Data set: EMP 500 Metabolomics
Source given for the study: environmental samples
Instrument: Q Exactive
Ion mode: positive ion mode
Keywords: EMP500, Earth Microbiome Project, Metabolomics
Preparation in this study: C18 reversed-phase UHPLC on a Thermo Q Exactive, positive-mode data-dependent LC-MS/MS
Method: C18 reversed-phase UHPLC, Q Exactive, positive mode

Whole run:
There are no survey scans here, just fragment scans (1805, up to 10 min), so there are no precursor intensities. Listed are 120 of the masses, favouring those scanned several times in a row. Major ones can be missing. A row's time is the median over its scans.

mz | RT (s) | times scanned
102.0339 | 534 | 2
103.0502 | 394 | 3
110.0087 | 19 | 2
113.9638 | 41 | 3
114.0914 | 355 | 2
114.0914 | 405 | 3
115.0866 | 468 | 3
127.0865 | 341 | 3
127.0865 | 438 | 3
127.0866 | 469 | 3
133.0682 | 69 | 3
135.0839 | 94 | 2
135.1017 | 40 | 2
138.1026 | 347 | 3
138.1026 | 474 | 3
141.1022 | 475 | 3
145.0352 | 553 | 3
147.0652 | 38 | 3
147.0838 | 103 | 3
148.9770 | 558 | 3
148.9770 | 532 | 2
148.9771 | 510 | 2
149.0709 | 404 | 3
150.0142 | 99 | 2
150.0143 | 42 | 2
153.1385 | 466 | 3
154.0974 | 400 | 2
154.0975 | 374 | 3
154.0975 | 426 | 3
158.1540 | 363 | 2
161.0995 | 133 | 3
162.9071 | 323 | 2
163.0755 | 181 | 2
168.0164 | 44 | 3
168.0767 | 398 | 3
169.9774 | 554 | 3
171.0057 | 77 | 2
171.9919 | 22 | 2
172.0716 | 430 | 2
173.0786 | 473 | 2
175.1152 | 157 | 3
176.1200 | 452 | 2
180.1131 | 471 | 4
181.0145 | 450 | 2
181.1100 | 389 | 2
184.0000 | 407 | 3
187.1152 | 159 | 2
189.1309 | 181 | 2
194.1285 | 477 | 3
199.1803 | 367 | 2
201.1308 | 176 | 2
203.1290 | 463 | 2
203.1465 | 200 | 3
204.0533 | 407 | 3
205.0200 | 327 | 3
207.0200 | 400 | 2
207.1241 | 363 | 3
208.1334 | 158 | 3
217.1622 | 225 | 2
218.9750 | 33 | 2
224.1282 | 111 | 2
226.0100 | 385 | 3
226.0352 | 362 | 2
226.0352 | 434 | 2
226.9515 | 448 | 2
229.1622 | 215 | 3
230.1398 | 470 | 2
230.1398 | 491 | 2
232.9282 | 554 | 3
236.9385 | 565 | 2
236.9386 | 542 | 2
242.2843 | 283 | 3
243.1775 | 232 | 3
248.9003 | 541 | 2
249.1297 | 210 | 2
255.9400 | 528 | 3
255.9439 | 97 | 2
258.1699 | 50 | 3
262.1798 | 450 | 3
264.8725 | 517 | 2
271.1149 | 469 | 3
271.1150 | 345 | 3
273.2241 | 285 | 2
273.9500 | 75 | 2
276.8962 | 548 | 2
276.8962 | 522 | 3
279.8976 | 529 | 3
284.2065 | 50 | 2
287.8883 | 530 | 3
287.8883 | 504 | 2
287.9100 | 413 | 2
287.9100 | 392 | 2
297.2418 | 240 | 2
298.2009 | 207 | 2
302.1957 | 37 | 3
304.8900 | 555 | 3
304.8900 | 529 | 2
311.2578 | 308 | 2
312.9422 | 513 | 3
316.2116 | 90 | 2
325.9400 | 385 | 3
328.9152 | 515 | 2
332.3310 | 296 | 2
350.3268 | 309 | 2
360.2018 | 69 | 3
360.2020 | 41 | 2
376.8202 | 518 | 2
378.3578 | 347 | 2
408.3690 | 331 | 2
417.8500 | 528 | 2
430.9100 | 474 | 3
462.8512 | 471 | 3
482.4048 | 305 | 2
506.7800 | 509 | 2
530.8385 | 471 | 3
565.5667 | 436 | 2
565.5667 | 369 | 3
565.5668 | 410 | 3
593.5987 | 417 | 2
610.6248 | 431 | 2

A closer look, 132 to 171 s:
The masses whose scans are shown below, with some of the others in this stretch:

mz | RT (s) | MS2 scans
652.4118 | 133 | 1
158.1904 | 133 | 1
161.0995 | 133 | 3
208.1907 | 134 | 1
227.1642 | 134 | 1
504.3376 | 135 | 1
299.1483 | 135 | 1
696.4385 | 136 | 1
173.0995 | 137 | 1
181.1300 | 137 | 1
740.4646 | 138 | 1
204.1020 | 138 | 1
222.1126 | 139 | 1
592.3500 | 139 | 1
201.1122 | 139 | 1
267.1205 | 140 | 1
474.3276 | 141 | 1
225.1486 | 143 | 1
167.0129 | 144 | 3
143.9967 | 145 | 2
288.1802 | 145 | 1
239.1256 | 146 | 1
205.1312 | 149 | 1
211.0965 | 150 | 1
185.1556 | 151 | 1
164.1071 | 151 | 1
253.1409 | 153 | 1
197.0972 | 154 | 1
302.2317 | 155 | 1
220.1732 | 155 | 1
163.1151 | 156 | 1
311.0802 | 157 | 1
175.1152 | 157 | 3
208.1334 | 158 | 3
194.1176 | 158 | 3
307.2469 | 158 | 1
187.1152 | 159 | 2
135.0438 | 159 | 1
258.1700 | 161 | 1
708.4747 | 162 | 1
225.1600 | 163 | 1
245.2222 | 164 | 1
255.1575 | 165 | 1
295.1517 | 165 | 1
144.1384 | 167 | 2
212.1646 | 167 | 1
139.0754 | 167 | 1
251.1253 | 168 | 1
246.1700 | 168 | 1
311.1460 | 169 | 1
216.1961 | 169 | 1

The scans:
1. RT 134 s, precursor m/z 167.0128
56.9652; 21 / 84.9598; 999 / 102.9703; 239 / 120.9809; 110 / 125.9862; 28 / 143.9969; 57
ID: Probably not a sample metabolite as such: calcium adduct ion, CaC5H7N2O2+.

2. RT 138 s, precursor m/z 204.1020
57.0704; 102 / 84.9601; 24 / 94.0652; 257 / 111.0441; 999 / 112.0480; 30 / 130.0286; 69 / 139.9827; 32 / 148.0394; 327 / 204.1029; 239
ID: The ion is C12H14NO2+.
Fragment ions: m/z 57.0704 C4H9+ (C8H5NO2 lost) | m/z 94.0652 C6H8N+ (C6H6O2 lost) | m/z 111.0441 C6H7O2+ (C6H7N lost) | m/z 148.0394 C8H6NO2+ (C4H8 lost) | m/z 204.1029 C12H14NO2+ (precursor)

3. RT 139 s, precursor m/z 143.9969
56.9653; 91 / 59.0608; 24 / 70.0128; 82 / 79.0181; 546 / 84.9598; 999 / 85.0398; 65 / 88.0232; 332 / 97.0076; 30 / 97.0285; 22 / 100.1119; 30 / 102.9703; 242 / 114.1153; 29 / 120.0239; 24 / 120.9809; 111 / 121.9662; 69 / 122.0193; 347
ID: Low-mass fragments fit 79.0181 C5H3O+.

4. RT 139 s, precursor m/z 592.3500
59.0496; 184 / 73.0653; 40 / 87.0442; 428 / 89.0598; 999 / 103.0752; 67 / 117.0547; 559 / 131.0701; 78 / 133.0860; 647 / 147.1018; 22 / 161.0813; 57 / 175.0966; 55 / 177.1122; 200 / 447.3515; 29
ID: [M+NH4]+ of C25H50O14, probably COC(=O)COCCOCCOCCOCCOCCOCCOCCOCCOCCOCCOCCO.
Ranked candidates for C25H50O14 [M+NH4]+: COC(=O)COCCOCCOCCOCCOCCOCCOCCOCCOCCOCCOCCO: 71% | none of these: 29%
Fragment ions: m/z 59.0496 C3H7O+ | m/z 73.0653 C4H9O+ | m/z 87.0442 C4H7O2+ | m/z 89.0598 C4H9O2+ from *CCOCCO | m/z 103.0752 C5H11O2+ | m/z 117.0547 C5H9O3+ | m/z 131.0701 C6H11O3+ | m/z 133.0860 C6H13O3+ from *CCOCCOCCO | m/z 161.0813 C7H13O4+ | m/z 175.0966 C8H15O4+ | m/z 177.1122 C8H17O4+ from *CCOCCOCCOCCO

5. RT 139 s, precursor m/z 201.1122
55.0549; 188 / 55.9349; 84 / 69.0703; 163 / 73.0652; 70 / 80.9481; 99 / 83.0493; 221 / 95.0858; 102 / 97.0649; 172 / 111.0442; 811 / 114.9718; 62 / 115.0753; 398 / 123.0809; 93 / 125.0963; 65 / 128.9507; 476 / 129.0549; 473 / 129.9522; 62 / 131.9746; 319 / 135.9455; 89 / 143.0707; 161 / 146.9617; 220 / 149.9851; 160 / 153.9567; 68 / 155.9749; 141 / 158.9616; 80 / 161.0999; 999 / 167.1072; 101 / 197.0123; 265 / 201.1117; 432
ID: The ion is C10H17O4+.
Ranked candidates for C10H16O4 [M+H]+: 1,6-dioxacyclododecane-7,12-dione, O=C1CCCCC(=O)OCCCCO1: 10% | 2-methyl-1,5-dioxacycloundecane-6,11-dione, CC1CCOC(=O)CCCCC(=O)O1: 3% | none of these: 87%
Fragment ions: m/z 55.0549 C4H7+ (C6H10O4 lost) | m/z 69.0703 C5H9+ (C5H8O4 lost) | m/z 73.0652 C4H9O+ (C6H8O3 lost) | m/z 83.0493 C5H7O+ (C5H10O3 lost) | m/z 95.0858 C7H11+ (C3H6O4 lost) | m/z 97.0649 C6H9O+ (C4H8O3 lost) | m/z 111.0442 C6H7O2+ (C4H10O2 lost) | m/z 115.0753 C6H11O2+ (C4H6O2 lost) | m/z 123.0809 C8H11O+ (C2H6O3 lost) | m/z 125.0963 C8H13O+ (C2H4O3 lost) | m/z 129.0549 C6H9O3+ (C4H8O lost) | m/z 143.0707 C7H11O3+ (C3H6O lost) | m/z 201.1117 C10H17O4+ (precursor)

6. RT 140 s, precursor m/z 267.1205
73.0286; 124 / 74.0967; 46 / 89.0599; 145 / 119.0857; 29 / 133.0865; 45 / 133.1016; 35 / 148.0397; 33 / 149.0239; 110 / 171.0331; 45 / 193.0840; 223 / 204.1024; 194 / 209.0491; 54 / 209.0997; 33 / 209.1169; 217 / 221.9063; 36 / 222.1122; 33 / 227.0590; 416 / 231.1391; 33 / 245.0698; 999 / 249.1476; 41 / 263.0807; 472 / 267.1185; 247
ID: Best ion formula, uncertain: C12H20NaO5+. This scan alone may not settle the call. Much of the strong signal is not assigned to this ion.

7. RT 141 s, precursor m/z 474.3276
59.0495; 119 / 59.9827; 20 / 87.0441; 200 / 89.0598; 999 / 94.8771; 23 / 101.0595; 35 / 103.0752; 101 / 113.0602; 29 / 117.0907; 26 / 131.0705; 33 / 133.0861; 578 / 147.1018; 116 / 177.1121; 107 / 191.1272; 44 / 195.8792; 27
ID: C21H48NO10+; most likely C21H44O10 as [M+NH4]+. No structure assigned.
Ranked candidates for C21H44O10 [M+NH4]+: CCOCCOCCOCCOCCOCCOCCOCCOCCOCCOC: 12% | none of these: 88%
Fragment ions: m/z 59.0495 C3H7O+ | m/z 87.0441 C4H7O2+ | m/z 89.0598 C4H9O2+ | m/z 103.0752 C5H11O2+ | m/z 133.0861 C6H13O3+ | m/z 147.1018 C7H15O3+ | m/z 177.1121 C8H17O4+ | m/z 191.1272 C9H19O4+

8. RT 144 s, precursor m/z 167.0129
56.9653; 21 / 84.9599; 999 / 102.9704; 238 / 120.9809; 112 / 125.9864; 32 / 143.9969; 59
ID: Reads as inorganic or metal-containing ion.

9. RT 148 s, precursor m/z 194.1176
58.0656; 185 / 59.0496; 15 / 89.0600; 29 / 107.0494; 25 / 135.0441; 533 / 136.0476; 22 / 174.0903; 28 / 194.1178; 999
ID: C11H16NO2+; most likely C11H16NO2 as [M]+. No structure assigned.
Ranked candidates for C11H16NO2 [M]+: (4-carboxyphenyl)methyl-trimethylazanium, C[N+](C)(C)Cc1ccc(C(=O)O)cc1: 57% | (3-carboxyphenyl)methyl-trimethylazanium, C[N+](C)(C)Cc1cccc(C(=O)O)c1: 6% | none of these: 37%
Fragment ions: m/z 58.0656 C3H8N+ (C8H8O2 lost) | m/z 107.0494 C7H7O+ (C4H9NO lost) | m/z 135.0441 C8H7O2+ (C3H9N lost) | m/z 194.1178 C11H16NO2+ (precursor)

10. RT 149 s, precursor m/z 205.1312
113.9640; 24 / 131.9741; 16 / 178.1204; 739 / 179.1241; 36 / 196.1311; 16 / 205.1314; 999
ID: The ion is C10H18N2NaO+.
Fragment ions: m/z 178.1204 C9H17NNaO+ (HCN lost) | m/z 205.1314 C10H18N2NaO+ (precursor)

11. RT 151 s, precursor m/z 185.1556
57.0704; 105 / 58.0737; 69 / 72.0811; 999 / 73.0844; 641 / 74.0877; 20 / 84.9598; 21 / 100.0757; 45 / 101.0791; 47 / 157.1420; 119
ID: Best ion formula, uncertain: C10H19N2O+. The selected precursor is its M+2 isotope peak.

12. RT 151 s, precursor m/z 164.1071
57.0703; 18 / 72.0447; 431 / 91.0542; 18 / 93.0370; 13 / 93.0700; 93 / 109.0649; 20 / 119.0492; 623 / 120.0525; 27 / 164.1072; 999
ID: C10H14NO+; most likely C10H13NO as [M+H]+. No structure assigned.
Ranked candidates for C10H13NO [M+H]+: N,N,4-trimethylbenzamide, Cc1ccc(C(=O)N(C)C)cc1: 9% | n,n,3-trimethylbenzamide, Cc1cccc(C(=O)N(C)C)c1: 8% | N,N-dimethylcyclohepta-2,4,6-triene-1-carboxamide, CN(C)C(=O)C1C=CC=CC=C1: 4% | none of these: 79%
Fragment ions: m/z 72.0447 C3H6NO+ (C7H8 lost) | m/z 93.0700 C7H9+ (C3H5NO lost) | m/z 119.0492 C8H7O+ (C2H7N lost) | m/z 164.1072 C10H14NO+ (precursor)

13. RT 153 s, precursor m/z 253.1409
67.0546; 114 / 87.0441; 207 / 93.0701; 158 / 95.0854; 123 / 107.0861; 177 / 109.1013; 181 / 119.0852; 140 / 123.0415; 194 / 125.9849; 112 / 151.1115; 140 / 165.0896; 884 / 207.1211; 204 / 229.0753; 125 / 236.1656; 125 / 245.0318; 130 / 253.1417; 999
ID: C12H22NaO4+; most likely C12H22O4 as [M+Na]+. No structure assigned.
Ranked candidates for C12H22O4 [M+Na]+: Dodecanedioic acid, O=C(O)CCCCCCCCCCC(=O)O: 34% | none of these: 66%
Fragment ions: m/z 67.0546 C5H7+ (C7H15NaO4 lost) | m/z 87.0441 C4H7O2+ (C8H15NaO2 lost) | m/z 93.0701 C7H9+ | m/z 95.0854 C7H11+ (C5H11NaO4 lost) | m/z 107.0861 C8H11+ | m/z 109.1013 C8H13+ (C4H9NaO4 lost) | m/z 119.0852 C9H11+ | m/z 123.0415 C5H8NaO2+ (C7H14O2 lost) | m/z 151.1115 C10H15O+ | m/z 165.0896 C8H14NaO2+ (C4H8O2 lost) | m/z 253.1417 C12H22NaO4+ (precursor)

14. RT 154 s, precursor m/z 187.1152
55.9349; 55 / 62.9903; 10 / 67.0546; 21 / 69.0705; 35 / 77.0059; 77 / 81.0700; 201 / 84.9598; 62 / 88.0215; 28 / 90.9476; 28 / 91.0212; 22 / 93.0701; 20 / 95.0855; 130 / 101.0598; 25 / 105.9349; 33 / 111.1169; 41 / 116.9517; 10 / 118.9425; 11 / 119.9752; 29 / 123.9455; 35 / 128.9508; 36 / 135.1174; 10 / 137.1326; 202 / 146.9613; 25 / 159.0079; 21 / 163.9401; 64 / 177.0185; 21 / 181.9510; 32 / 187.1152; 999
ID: C10H19OS+; most likely C10H18OS as [M+H]+. No structure assigned. This scan alone may not settle the call.
Ranked candidates for C10H18OS [M+H]+: 2-hydroxysulfanyl-1,7,7-trimethylbicyclo[2.2.1]heptane, CC1(C)C2CCC1(C)C(SO)C2: 13% | none of these: 87%
Fragment ions: m/z 62.9903 CH3OS+ (C9H16 lost) | m/z 67.0546 C5H7+ (C5H12OS lost) | m/z 69.0705 C5H9+ (C5H10OS lost) | m/z 77.0059 C2H5OS+ (C8H14 lost) | m/z 81.0700 C6H9+ (C4H10OS lost) | m/z 91.0212 C3H7OS+ (C7H12 lost) | m/z 93.0701 C7H9+ | m/z 95.0855 C7H11+ (C3H8OS lost) | m/z 111.1169 C8H15+ (C2H4OS lost) | m/z 135.1174 C10H15+ | m/z 137.1326 C10H17+ (H2OS lost) | m/z 187.1152 C10H19OS+ (precursor)

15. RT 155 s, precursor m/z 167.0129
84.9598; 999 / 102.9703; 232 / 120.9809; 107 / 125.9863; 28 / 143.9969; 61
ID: Reads as inorganic or metal-containing ion.

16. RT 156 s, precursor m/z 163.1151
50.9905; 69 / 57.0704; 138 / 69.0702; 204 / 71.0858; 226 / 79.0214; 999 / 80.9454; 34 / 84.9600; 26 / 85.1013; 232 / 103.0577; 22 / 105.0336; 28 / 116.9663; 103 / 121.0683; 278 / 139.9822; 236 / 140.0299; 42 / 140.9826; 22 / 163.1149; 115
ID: C8H19OS+; most likely C8H18OS as [M+H]+. No structure assigned.
Fragment ions: m/z 50.9905 H3OS+ (C8H16 lost) | m/z 57.0704 C4H9+ (C4H10OS lost) | m/z 69.0702 C5H9+ | m/z 71.0858 C5H11+ (C3H8OS lost) | m/z 79.0214 C2H7OS+ (C6H12 lost) | m/z 85.1013 C6H13+ (C2H6OS lost) | m/z 121.0683 C5H13OS+ (C3H6 lost) | m/z 163.1149 C8H19OS+ (precursor)

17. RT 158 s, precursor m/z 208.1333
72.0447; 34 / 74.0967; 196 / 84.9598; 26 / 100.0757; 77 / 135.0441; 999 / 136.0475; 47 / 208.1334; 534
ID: The ion is C12H18NO2+.
Fragment ions: m/z 74.0967 C4H12N+ (C8H6O2 lost) | m/z 100.0757 C5H10NO+ (C7H8O lost) | m/z 135.0441 C8H7O2+ (C4H11N lost) | m/z 208.1334 C12H18NO2+ (precursor)

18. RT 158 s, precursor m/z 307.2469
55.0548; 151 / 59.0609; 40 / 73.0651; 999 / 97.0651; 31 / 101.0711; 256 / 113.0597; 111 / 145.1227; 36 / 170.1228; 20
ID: The ion is C16H35O5+.
Ranked candidates for C16H34O5 [M+H]+: 4-[4-[4-(4-hydroxybutoxy)butoxy]butoxy]butan-1-ol, OCCCCOCCCCOCCCCOCCCCO: 12% | none of these: 88%
Fragment ions: m/z 55.0548 C4H7+ | m/z 73.0651 C4H9O+ | m/z 113.0597 C6H9O2+

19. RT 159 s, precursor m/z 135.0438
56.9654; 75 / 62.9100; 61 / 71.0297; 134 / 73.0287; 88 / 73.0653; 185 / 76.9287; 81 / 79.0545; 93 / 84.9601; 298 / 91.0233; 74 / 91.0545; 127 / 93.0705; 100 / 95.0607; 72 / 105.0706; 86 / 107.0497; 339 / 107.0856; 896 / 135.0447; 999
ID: Best ion formula, uncertain: C8H7O2+. Possibly formed in the source.

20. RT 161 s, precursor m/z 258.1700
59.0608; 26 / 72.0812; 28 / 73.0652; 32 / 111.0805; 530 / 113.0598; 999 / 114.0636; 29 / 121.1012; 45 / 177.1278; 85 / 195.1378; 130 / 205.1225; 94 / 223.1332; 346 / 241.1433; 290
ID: The ion is C13H24NO4+.
Fragment ions: m/z 111.0805 C7H11O+ (C6H13NO3 lost) | m/z 113.0598 C6H9O2+ (C7H15NO2 lost) | m/z 121.1012 C9H13+ (C4H11NO4 lost) | m/z 177.1278 C12H17O+ | m/z 195.1378 C12H19O2+ (CH5NO2 lost) | m/z 205.1225 C13H17O2+ (2 H2O + NH3 lost) | m/z 223.1332 C13H19O3+ (H2O + NH3 lost) | m/z 241.1433 C13H21O4+ (NH3 lost)

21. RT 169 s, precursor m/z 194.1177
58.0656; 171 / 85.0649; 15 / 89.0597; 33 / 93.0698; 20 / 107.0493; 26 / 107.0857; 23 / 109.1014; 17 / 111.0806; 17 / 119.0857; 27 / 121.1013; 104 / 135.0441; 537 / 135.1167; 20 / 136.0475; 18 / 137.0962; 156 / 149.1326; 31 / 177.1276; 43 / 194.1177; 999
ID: The ion is C11H16NO2+.
Fragment ions: m/z 58.0656 C3H8N+ (C8H8O2 lost) | m/z 107.0493 C7H7O+ (C4H9NO lost) | m/z 107.0857 C8H11+ (C3H5NO2 lost) | m/z 119.0857 C9H11+ (C2H5NO2 lost) | m/z 121.1013 C9H13+ (C2H3NO2 lost) | m/z 135.0441 C8H7O2+ (C3H9N lost) | m/z 137.0962 C9H13O+ (C2H3NO lost) | m/z 194.1177 C11H16NO2+ (precursor)

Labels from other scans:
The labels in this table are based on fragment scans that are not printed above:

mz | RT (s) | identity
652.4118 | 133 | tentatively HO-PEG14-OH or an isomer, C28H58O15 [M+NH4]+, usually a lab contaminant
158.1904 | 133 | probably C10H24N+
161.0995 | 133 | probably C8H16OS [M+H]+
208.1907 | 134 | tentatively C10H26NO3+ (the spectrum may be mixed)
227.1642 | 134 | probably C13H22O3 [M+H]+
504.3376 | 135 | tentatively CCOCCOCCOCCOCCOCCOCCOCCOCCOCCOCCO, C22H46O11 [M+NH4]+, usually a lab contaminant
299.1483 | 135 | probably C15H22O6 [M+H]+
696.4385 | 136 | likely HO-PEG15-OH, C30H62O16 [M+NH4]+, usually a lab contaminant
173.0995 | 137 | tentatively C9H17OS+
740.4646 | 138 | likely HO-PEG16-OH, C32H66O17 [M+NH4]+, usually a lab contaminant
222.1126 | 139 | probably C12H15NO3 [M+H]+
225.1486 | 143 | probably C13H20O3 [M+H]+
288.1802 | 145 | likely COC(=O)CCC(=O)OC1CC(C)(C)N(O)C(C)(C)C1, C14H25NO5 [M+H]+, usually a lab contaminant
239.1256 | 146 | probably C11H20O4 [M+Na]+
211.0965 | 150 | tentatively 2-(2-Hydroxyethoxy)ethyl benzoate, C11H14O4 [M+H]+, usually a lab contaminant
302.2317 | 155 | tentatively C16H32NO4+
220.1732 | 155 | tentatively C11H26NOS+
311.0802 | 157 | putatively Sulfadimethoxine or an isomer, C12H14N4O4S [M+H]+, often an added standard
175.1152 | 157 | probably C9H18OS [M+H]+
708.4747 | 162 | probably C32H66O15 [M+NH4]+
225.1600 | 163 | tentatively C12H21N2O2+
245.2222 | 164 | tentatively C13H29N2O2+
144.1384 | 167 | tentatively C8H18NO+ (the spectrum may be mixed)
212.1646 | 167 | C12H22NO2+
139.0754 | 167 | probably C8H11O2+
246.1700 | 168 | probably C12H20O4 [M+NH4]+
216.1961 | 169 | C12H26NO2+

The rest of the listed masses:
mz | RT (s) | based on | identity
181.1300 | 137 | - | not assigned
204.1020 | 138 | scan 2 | C12H14NO2+
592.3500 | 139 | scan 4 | likely COC(=O)COCCOCCOCCOCCOCCOCCOCCOCCOCCOCCOCCO, C25H50O14 [M+NH4]+, usually a lab contaminant
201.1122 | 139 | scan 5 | C10H17O4+
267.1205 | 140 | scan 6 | tentatively C12H20NaO5+ (the spectrum may be mixed)
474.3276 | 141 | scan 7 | probably C21H44O10 [M+NH4]+
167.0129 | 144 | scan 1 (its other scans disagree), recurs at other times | probably a calcium adduct ion (perhaps background, or a peak's tail)
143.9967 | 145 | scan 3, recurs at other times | not assigned (perhaps background, or a peak's tail)
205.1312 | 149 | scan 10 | C10H18N2NaO+
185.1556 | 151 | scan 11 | perhaps an isotope peak of C10H19N2O+
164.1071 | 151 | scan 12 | probably C10H13NO [M+H]+
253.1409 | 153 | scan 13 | probably C12H22O4 [M+Na]+
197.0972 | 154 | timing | probably [M+Na]+ of the molecule that gives 175.1152 (C9H18OS)
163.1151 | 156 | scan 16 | probably C8H18OS [M+H]+
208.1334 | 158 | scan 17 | C12H18NO2+
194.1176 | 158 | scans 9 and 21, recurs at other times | probably C11H16NO2 [M]+ (perhaps background, or a peak's tail)
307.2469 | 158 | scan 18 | C16H35O5+
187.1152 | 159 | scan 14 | probably C10H18OS [M+H]+
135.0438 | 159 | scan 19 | tentatively C8H7O2+
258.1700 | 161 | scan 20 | C13H24NO4+
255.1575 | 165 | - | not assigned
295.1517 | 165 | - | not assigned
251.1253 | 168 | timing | probably [M+Na]+ of the molecule that gives 246.1700 (C12H20O4)
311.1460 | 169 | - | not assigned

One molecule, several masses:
- At 157 s, 2 masses probably come from one molecule, C9H18OS: 175.1152 [M+H]+ and 197.0972 [M+Na]+.
- At 168 s, 2 masses probably come from one molecule, C12H20O4: 246.1700 [M+NH4]+ and 251.1253 [M+Na]+.